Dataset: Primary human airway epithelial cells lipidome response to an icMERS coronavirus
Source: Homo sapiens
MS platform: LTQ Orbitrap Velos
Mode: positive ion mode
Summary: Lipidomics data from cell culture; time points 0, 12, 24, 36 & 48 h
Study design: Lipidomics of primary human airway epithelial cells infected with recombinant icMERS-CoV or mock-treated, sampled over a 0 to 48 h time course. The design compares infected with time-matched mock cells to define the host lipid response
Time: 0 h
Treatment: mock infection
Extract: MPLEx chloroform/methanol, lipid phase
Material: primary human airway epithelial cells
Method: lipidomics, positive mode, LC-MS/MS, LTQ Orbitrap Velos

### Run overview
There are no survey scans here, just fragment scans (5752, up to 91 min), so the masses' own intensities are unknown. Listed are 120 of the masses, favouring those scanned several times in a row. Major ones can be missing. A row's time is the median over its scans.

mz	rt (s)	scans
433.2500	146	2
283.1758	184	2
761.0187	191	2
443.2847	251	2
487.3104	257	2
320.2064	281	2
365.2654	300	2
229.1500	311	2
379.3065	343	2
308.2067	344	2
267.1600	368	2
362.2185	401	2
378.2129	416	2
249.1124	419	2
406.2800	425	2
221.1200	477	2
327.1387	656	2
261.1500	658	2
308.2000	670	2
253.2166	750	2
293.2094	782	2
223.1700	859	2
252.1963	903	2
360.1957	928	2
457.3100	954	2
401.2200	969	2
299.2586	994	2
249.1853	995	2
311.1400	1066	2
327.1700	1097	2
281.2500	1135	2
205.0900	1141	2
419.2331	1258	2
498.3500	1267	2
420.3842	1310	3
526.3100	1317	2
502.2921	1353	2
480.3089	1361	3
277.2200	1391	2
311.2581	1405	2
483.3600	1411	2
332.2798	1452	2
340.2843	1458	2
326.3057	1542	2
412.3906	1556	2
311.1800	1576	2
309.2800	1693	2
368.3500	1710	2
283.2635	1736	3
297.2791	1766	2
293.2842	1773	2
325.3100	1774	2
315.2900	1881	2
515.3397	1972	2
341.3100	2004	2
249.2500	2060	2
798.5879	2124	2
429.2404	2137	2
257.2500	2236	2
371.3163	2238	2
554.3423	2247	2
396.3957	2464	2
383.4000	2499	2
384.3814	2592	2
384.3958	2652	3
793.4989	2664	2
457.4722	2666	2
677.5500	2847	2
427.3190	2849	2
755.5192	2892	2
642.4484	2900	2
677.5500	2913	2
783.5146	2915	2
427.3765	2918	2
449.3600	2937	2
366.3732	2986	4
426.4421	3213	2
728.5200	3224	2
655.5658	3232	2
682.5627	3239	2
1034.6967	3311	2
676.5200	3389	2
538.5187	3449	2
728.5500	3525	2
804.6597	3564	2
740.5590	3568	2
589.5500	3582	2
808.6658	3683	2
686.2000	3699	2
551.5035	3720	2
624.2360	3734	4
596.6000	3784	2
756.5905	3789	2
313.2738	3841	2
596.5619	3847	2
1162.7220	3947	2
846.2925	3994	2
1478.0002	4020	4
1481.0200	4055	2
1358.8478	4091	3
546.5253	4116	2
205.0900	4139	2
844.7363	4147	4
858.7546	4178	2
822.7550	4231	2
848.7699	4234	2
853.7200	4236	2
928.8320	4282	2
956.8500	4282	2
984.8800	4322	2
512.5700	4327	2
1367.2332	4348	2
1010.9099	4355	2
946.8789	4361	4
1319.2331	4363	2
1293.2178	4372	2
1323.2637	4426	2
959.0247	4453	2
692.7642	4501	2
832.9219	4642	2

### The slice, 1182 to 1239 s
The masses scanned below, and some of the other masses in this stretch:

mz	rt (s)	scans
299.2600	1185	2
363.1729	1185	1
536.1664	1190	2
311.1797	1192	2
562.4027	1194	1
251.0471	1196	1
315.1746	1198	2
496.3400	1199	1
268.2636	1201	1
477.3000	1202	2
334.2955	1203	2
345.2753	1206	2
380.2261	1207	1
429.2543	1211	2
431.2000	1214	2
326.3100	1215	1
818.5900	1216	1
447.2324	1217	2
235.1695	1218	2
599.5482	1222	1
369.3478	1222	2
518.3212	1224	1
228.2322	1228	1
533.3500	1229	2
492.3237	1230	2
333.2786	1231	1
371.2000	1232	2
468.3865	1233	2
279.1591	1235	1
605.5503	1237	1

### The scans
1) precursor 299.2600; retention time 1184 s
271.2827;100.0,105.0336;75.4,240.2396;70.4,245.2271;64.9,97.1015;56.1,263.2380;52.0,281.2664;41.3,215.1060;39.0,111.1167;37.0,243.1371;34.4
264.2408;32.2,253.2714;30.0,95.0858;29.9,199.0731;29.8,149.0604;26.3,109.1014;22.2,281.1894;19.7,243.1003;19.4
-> Ion formula probably C18H35O3+. A better scan would help confirm this.

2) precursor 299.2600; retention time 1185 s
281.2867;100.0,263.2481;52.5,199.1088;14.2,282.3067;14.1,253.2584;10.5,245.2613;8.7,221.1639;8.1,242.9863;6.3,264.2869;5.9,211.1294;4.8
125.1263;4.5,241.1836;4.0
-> Ion formula probably C18H35O3+. A better scan would help confirm this. Much of the strong signal is not assigned to this ion.

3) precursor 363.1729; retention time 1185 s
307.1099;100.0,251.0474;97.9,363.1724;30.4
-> Ion formula probably C20H28O4P+. Confidence 0.68. Likely class: Organic phosphoric acids and derivatives. A better scan would help confirm this.
Peak formulas, by exact mass:
m/z 363.1724 precursor
m/z 307.1099 C16H20O4P+ (loss of C4H8)
m/z 251.0474 C12H12O4P+ (loss of C8H16)
Candidates for C20H27O4P [M+H]+, with the chance of each:
bis(4-tert-butylphenyl) hydrogen phosphate, CC(C)(C)c1ccc(OP(=O)(O)Oc2ccc(C(C)(C)C)cc2)cc1: 18%
bis(2-tert-butylphenyl) hydrogen phosphate, CC(C)(C)c1ccccc1OP(=O)(O)Oc1ccccc1C(C)(C)C: 5%
something else: 77%

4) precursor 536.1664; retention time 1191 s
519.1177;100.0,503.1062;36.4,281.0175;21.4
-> Likely siloxane background ion. A better scan would help confirm this. Confidence 0.93.

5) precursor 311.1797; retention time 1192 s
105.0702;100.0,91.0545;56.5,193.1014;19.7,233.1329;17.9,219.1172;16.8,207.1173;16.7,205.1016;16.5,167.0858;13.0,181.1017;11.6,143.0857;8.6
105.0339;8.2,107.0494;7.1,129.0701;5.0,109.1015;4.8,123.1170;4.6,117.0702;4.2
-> Precursor loses C6H6 to 233.1329. Ranked ion formulas (unconfirmed): C24H23+ 0.70; C16H27N2O2S+ 0.17. Assuming C24H23+: fragments: 233.1329 C18H17+, 219.1172 C17H15+, 207.1173 C16H15+, 205.1016 C16H13+, 193.1014 C15H13+, 181.1017 C14H13+, 167.0858 C13H11+, 143.0857 C11H11+, 129.0701 C10H9+, 123.1170 C9H15+, 117.0702 C9H9+, 109.1015 C8H13+, 105.0702 C8H9+, 91.0545 C7H7+.

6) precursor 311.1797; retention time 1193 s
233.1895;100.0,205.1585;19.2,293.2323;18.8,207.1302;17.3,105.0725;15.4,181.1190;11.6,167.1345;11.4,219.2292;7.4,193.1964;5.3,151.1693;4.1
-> Ranked ion formulas (unconfirmed): C16H27N2O2S+ 0.12.

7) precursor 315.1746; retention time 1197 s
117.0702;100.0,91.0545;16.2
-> Ion formula probably C23H23O+. Confidence 0.78.
Peak formulas, by exact mass:
m/z 117.0702 C9H9+ (loss of C14H14O)
m/z 91.0545 C7H7+

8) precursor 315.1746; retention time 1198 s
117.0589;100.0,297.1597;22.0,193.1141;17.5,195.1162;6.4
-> Ion formula probably C23H23O+. A better scan would help confirm this. Much of the strong signal is not assigned to this ion.

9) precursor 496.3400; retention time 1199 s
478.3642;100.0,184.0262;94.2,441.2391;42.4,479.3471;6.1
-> Ion formula probably C24H51NO7P+. A better scan would help confirm this. Much of the strong signal is not assigned to this ion.

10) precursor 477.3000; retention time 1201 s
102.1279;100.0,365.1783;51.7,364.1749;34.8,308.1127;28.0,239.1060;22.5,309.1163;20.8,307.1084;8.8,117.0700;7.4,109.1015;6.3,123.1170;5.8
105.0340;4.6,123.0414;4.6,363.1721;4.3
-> Low-mass fragments fit 123.1170 C9H15+, 117.0700 C9H9+, 109.1015 C8H13+, 102.1279 C6H16N+.

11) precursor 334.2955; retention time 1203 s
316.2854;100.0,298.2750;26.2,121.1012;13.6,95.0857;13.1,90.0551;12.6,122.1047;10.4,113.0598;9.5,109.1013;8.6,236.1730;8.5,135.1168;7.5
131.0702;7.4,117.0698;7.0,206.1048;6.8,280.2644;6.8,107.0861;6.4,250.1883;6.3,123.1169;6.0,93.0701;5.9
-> C18H40NO4+; most likely C18H39NO4 as [M+H]+. No structure assigned. Confidence 0.92.
Peak formulas, by exact mass:
m/z 316.2854 C18H38NO3+ (loss of H2O)
m/z 298.2750 C18H36NO2+ (loss of 2 H2O)
m/z 280.2644 C18H34NO+ (loss of 3 H2O)
m/z 135.1168 C10H15+
m/z 131.0702 C6H11O3+
m/z 123.1169 C9H15+
m/z 121.1012 C9H13+
m/z 117.0698 C9H9+
m/z 113.0598 C6H9O2+
m/z 109.1013 C8H13+
m/z 107.0861 C8H11+
m/z 95.0857 C7H11+
m/z 93.0701 C7H9+
m/z 90.0551 C3H8NO2+

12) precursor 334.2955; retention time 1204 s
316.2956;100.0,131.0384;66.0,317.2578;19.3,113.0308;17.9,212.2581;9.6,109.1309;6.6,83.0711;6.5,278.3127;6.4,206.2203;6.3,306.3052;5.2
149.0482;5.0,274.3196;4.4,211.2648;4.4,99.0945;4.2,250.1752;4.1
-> The ion is C18H40NO4+. A better scan would help confirm this. Much of the strong signal is not assigned to this ion.

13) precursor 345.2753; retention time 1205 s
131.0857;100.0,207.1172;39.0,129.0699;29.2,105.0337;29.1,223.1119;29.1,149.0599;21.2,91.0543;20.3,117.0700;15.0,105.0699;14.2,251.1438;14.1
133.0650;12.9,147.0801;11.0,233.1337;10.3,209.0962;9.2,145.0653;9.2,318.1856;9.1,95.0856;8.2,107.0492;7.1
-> Low-mass fragments fit 131.0857 C10H11+, 129.0699 C10H9+, 117.0700 C9H9+, 105.0699 C8H9+, 95.0856 C7H11+, 91.0543 C7H7+.

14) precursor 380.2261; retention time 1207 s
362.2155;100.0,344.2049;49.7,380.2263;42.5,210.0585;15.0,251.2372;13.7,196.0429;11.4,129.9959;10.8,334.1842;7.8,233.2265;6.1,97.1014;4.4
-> Ion formula probably C21H34NO3S+. Confidence 0.83.
Peak formulas, by exact mass:
m/z 380.2263 precursor
m/z 362.2155 C21H32NO2S+ (loss of H2O)
m/z 344.2049 C21H30NOS+ (loss of 2 H2O)
m/z 334.1842 C19H28NO2S+ (loss of C2H6O)
m/z 251.2372 C17H31O+ (loss of C4H3NO2S)
m/z 233.2265 C17H29+ (loss of C4H5NO3S)
m/z 210.0585 C10H12NO2S+ (loss of C11H22O)
m/z 196.0429 C9H10NO2S+ (loss of C12H24O)
m/z 129.9959 C4H4NO2S+
m/z 97.1014 C7H13+

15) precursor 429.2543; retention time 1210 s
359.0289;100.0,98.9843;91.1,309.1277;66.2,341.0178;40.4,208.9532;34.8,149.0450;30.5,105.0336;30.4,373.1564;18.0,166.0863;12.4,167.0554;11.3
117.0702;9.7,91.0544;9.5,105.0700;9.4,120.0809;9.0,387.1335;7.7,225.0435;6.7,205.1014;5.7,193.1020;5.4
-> Likely magnesium adduct ion: MgC15H39N3O9+. Confidence 0.89.

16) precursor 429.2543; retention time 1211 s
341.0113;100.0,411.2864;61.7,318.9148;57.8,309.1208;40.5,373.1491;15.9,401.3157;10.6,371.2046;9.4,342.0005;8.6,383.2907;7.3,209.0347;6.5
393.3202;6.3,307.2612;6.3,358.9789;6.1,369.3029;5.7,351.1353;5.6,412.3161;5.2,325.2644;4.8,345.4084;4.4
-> Likely magnesium adduct ion: MgC15H39N3O9+. A better scan would help confirm this. Confidence 0.87.

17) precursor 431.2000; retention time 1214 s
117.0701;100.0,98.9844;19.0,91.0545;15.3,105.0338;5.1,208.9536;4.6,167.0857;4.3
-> Low-mass fragments fit 117.0701 C9H9+, 91.0545 C7H7+.

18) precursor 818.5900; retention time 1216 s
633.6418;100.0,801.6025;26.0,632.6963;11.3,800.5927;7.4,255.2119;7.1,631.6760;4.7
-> Ion formula probably C44H85NO10P+. Confidence 0.58.
Peak formulas, by exact mass:
m/z 255.2119 C19H27+

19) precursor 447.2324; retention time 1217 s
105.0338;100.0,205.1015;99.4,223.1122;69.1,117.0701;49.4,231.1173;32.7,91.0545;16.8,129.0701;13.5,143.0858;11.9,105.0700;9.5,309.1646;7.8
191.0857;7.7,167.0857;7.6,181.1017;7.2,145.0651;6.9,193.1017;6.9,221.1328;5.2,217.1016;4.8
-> Ranked ion formulas (unconfirmed): C32H31O2+ 0.63. Assuming C32H31O2+: fragments: 309.1646 C24H21+, 231.1173 C18H15+, 223.1122 C16H15O+, 221.1328 C17H17+, 217.1016 C17H13+, 205.1015 C16H13+, 193.1017 C15H13+, 191.0857 C15H11+, 181.1017 C14H13+, 167.0857 C13H11+, 145.0651 C10H9O+, 143.0858 C11H11+, 129.0701 C10H9+, 117.0701 C9H9+, 105.0700 C8H9+, 105.0338 C7H5O+, 91.0545 C7H7+.

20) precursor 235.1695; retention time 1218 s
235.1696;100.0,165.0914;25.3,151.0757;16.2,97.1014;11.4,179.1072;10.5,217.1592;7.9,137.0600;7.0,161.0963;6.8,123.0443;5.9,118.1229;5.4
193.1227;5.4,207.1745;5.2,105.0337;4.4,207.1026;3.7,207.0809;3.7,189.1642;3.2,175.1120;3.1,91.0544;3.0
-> The ion is C15H23O2+. Confidence 1.00.
Peak formulas, by exact mass:
m/z 235.1696 precursor
m/z 217.1592 C15H21O+ (loss of H2O)
m/z 207.1745 C14H23O+ (loss of CO)
m/z 193.1227 C12H17O2+ (loss of C3H6)
m/z 189.1642 C14H21+ (loss of CH2O2)
m/z 179.1072 C11H15O2+ (loss of C4H8)
m/z 175.1120 C12H15O+ (loss of C3H8O)
m/z 165.0914 C10H13O2+ (loss of C5H10)
m/z 161.0963 C11H13O+ (loss of C4H10O)
m/z 151.0757 C9H11O2+ (loss of C6H12)
m/z 137.0600 C8H9O2+ (loss of C7H14)
m/z 123.0443 C7H7O2+ (loss of C8H16)
m/z 105.0337 C7H5O+ (loss of C8H18O)
m/z 97.1014 C7H13+ (loss of C8H10O2)
m/z 91.0544 C7H7+ (loss of C8H16O2)

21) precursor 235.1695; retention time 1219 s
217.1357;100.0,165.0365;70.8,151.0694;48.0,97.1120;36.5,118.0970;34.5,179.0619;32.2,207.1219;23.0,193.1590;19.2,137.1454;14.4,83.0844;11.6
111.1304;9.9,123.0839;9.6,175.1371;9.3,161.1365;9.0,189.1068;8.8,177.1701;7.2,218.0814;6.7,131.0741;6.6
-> The ion is C15H23O2+. A better scan would help confirm this. Much of the strong signal is not assigned to this ion.

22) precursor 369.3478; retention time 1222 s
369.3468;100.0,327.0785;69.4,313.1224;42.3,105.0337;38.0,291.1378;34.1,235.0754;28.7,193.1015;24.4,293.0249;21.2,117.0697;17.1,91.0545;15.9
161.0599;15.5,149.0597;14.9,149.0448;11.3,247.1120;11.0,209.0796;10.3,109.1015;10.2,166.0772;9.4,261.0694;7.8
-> Low-mass fragments fit 117.0697 C9H9+, 109.1015 C8H13+, 91.0545 C7H7+.

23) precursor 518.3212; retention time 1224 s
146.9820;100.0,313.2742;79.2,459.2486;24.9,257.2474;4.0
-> A weak lead: LPC 16:0, C24H50NO7P, [M+Na]+. Confidence 0.64.
Peak formulas, by exact mass:
m/z 459.2486 C21H41NaO7P+ (loss of C3H9N)
m/z 313.2742 C19H37O3+
m/z 257.2474 C16H33O2+
m/z 146.9820 C2H5NaO4P+

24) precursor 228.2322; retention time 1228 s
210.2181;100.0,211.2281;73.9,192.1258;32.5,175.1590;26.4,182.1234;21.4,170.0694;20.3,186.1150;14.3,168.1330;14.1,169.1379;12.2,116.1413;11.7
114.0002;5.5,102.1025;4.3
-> Ion formula probably C14H30NO+.

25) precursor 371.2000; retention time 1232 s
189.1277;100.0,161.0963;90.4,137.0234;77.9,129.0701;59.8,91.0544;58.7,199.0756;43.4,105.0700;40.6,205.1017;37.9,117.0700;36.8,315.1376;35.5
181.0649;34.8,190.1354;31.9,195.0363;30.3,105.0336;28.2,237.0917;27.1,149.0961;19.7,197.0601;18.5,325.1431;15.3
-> Precursor loses C4H8 to 315.1376. Low-mass fragments fit 129.0701 C10H9+, 117.0700 C9H9+, 105.0700 C8H9+, 91.0544 C7H7+. Ranked ion formulas (unconfirmed): C18H31N2O4S+ 0.30.

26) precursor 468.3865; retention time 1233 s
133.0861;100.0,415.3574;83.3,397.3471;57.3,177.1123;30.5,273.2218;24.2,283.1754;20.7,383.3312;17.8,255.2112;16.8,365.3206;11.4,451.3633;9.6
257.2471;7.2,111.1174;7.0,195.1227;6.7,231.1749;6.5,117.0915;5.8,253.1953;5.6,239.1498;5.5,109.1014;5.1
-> Ion formula probably C24H54NO7+. A better scan would help confirm this. Much of the strong signal is not assigned to this ion.

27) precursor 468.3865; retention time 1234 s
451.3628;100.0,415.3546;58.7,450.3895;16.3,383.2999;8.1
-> Ion formula probably C24H54NO7+. A better scan would help confirm this. Confidence 0.56.
Peak formulas, by exact mass:
m/z 451.3628 C24H51O7+ (loss of NH3)
Candidates for C24H50O7 [M+NH4]+, with the chance of each:
Hexaethylene glycol monododecyl ether, CCCCCCCCCCCCOCCOCCOCCOCCOCCOCCO: 30%
something else: 70%

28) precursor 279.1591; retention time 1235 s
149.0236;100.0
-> C16H23O4+; most likely C16H22O4 as [M+H]+. No structure assigned. Confidence 0.79. Likely class: Benzene and substituted derivatives.
Peak formulas, by exact mass:
m/z 149.0236 C8H5O3+ (loss of C8H18O)

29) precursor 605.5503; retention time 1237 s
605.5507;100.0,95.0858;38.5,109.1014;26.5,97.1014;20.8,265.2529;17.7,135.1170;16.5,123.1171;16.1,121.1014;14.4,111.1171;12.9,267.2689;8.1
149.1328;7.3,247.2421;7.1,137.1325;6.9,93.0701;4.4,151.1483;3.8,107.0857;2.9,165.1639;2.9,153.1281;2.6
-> The ion is C39H73O4+. Confidence 0.96. Likely class: Glycerolipids.
Peak formulas, by exact mass:
m/z 605.5507 precursor
m/z 267.2689 C18H35O+
m/z 265.2529 C18H33O+
m/z 247.2421 C18H31+
m/z 165.1639 C12H21+
m/z 153.1281 C10H17O+
m/z 151.1483 C11H19+
m/z 149.1328 C11H17+
m/z 137.1325 C10H17+
m/z 135.1170 C10H15+
m/z 123.1171 C9H15+
m/z 121.1014 C9H13+
m/z 111.1171 C8H15+
m/z 109.1014 C8H13+
m/z 107.0857 C8H11+
m/z 97.1014 C7H13+
m/z 95.0858 C7H11+
m/z 93.0701 C7H9+

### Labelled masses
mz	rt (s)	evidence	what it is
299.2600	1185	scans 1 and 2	tentatively C18H35O3+
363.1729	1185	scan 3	tentatively C20H28O4P+
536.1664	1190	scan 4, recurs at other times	probably a siloxane background ion (perhaps background, or a peak's tail)
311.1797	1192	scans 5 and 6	unlabelled
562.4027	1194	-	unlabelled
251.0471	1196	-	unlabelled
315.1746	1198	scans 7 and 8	tentatively C23H23O+
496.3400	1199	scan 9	tentatively C24H51NO7P+ (the spectrum may be mixed)
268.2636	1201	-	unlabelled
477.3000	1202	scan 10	unlabelled
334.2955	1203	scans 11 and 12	probably C18H39NO4 [M+H]+
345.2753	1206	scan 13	unlabelled
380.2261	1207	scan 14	tentatively C21H34NO3S+
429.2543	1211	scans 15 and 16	probably a magnesium adduct ion
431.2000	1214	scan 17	unlabelled
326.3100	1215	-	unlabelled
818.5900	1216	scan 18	tentatively C44H85NO10P+
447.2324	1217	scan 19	unlabelled
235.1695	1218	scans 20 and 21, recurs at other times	C15H23O2+ (perhaps background, or a peak's tail)
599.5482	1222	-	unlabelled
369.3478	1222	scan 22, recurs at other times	unlabelled (perhaps background, or a peak's tail)
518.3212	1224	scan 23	tentatively LPC 16:0, C24H50NO7P [M+Na]+
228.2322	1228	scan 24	tentatively C14H30NO+
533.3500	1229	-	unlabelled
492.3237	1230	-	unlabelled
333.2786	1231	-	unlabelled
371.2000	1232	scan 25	unlabelled
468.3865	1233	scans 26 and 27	tentatively C24H54NO7+ (the spectrum may be mixed)
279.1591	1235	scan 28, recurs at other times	probably C16H22O4 [M+H]+ (perhaps background, or a peak's tail)
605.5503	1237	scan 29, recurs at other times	C39H73O4+ (perhaps background, or a peak's tail)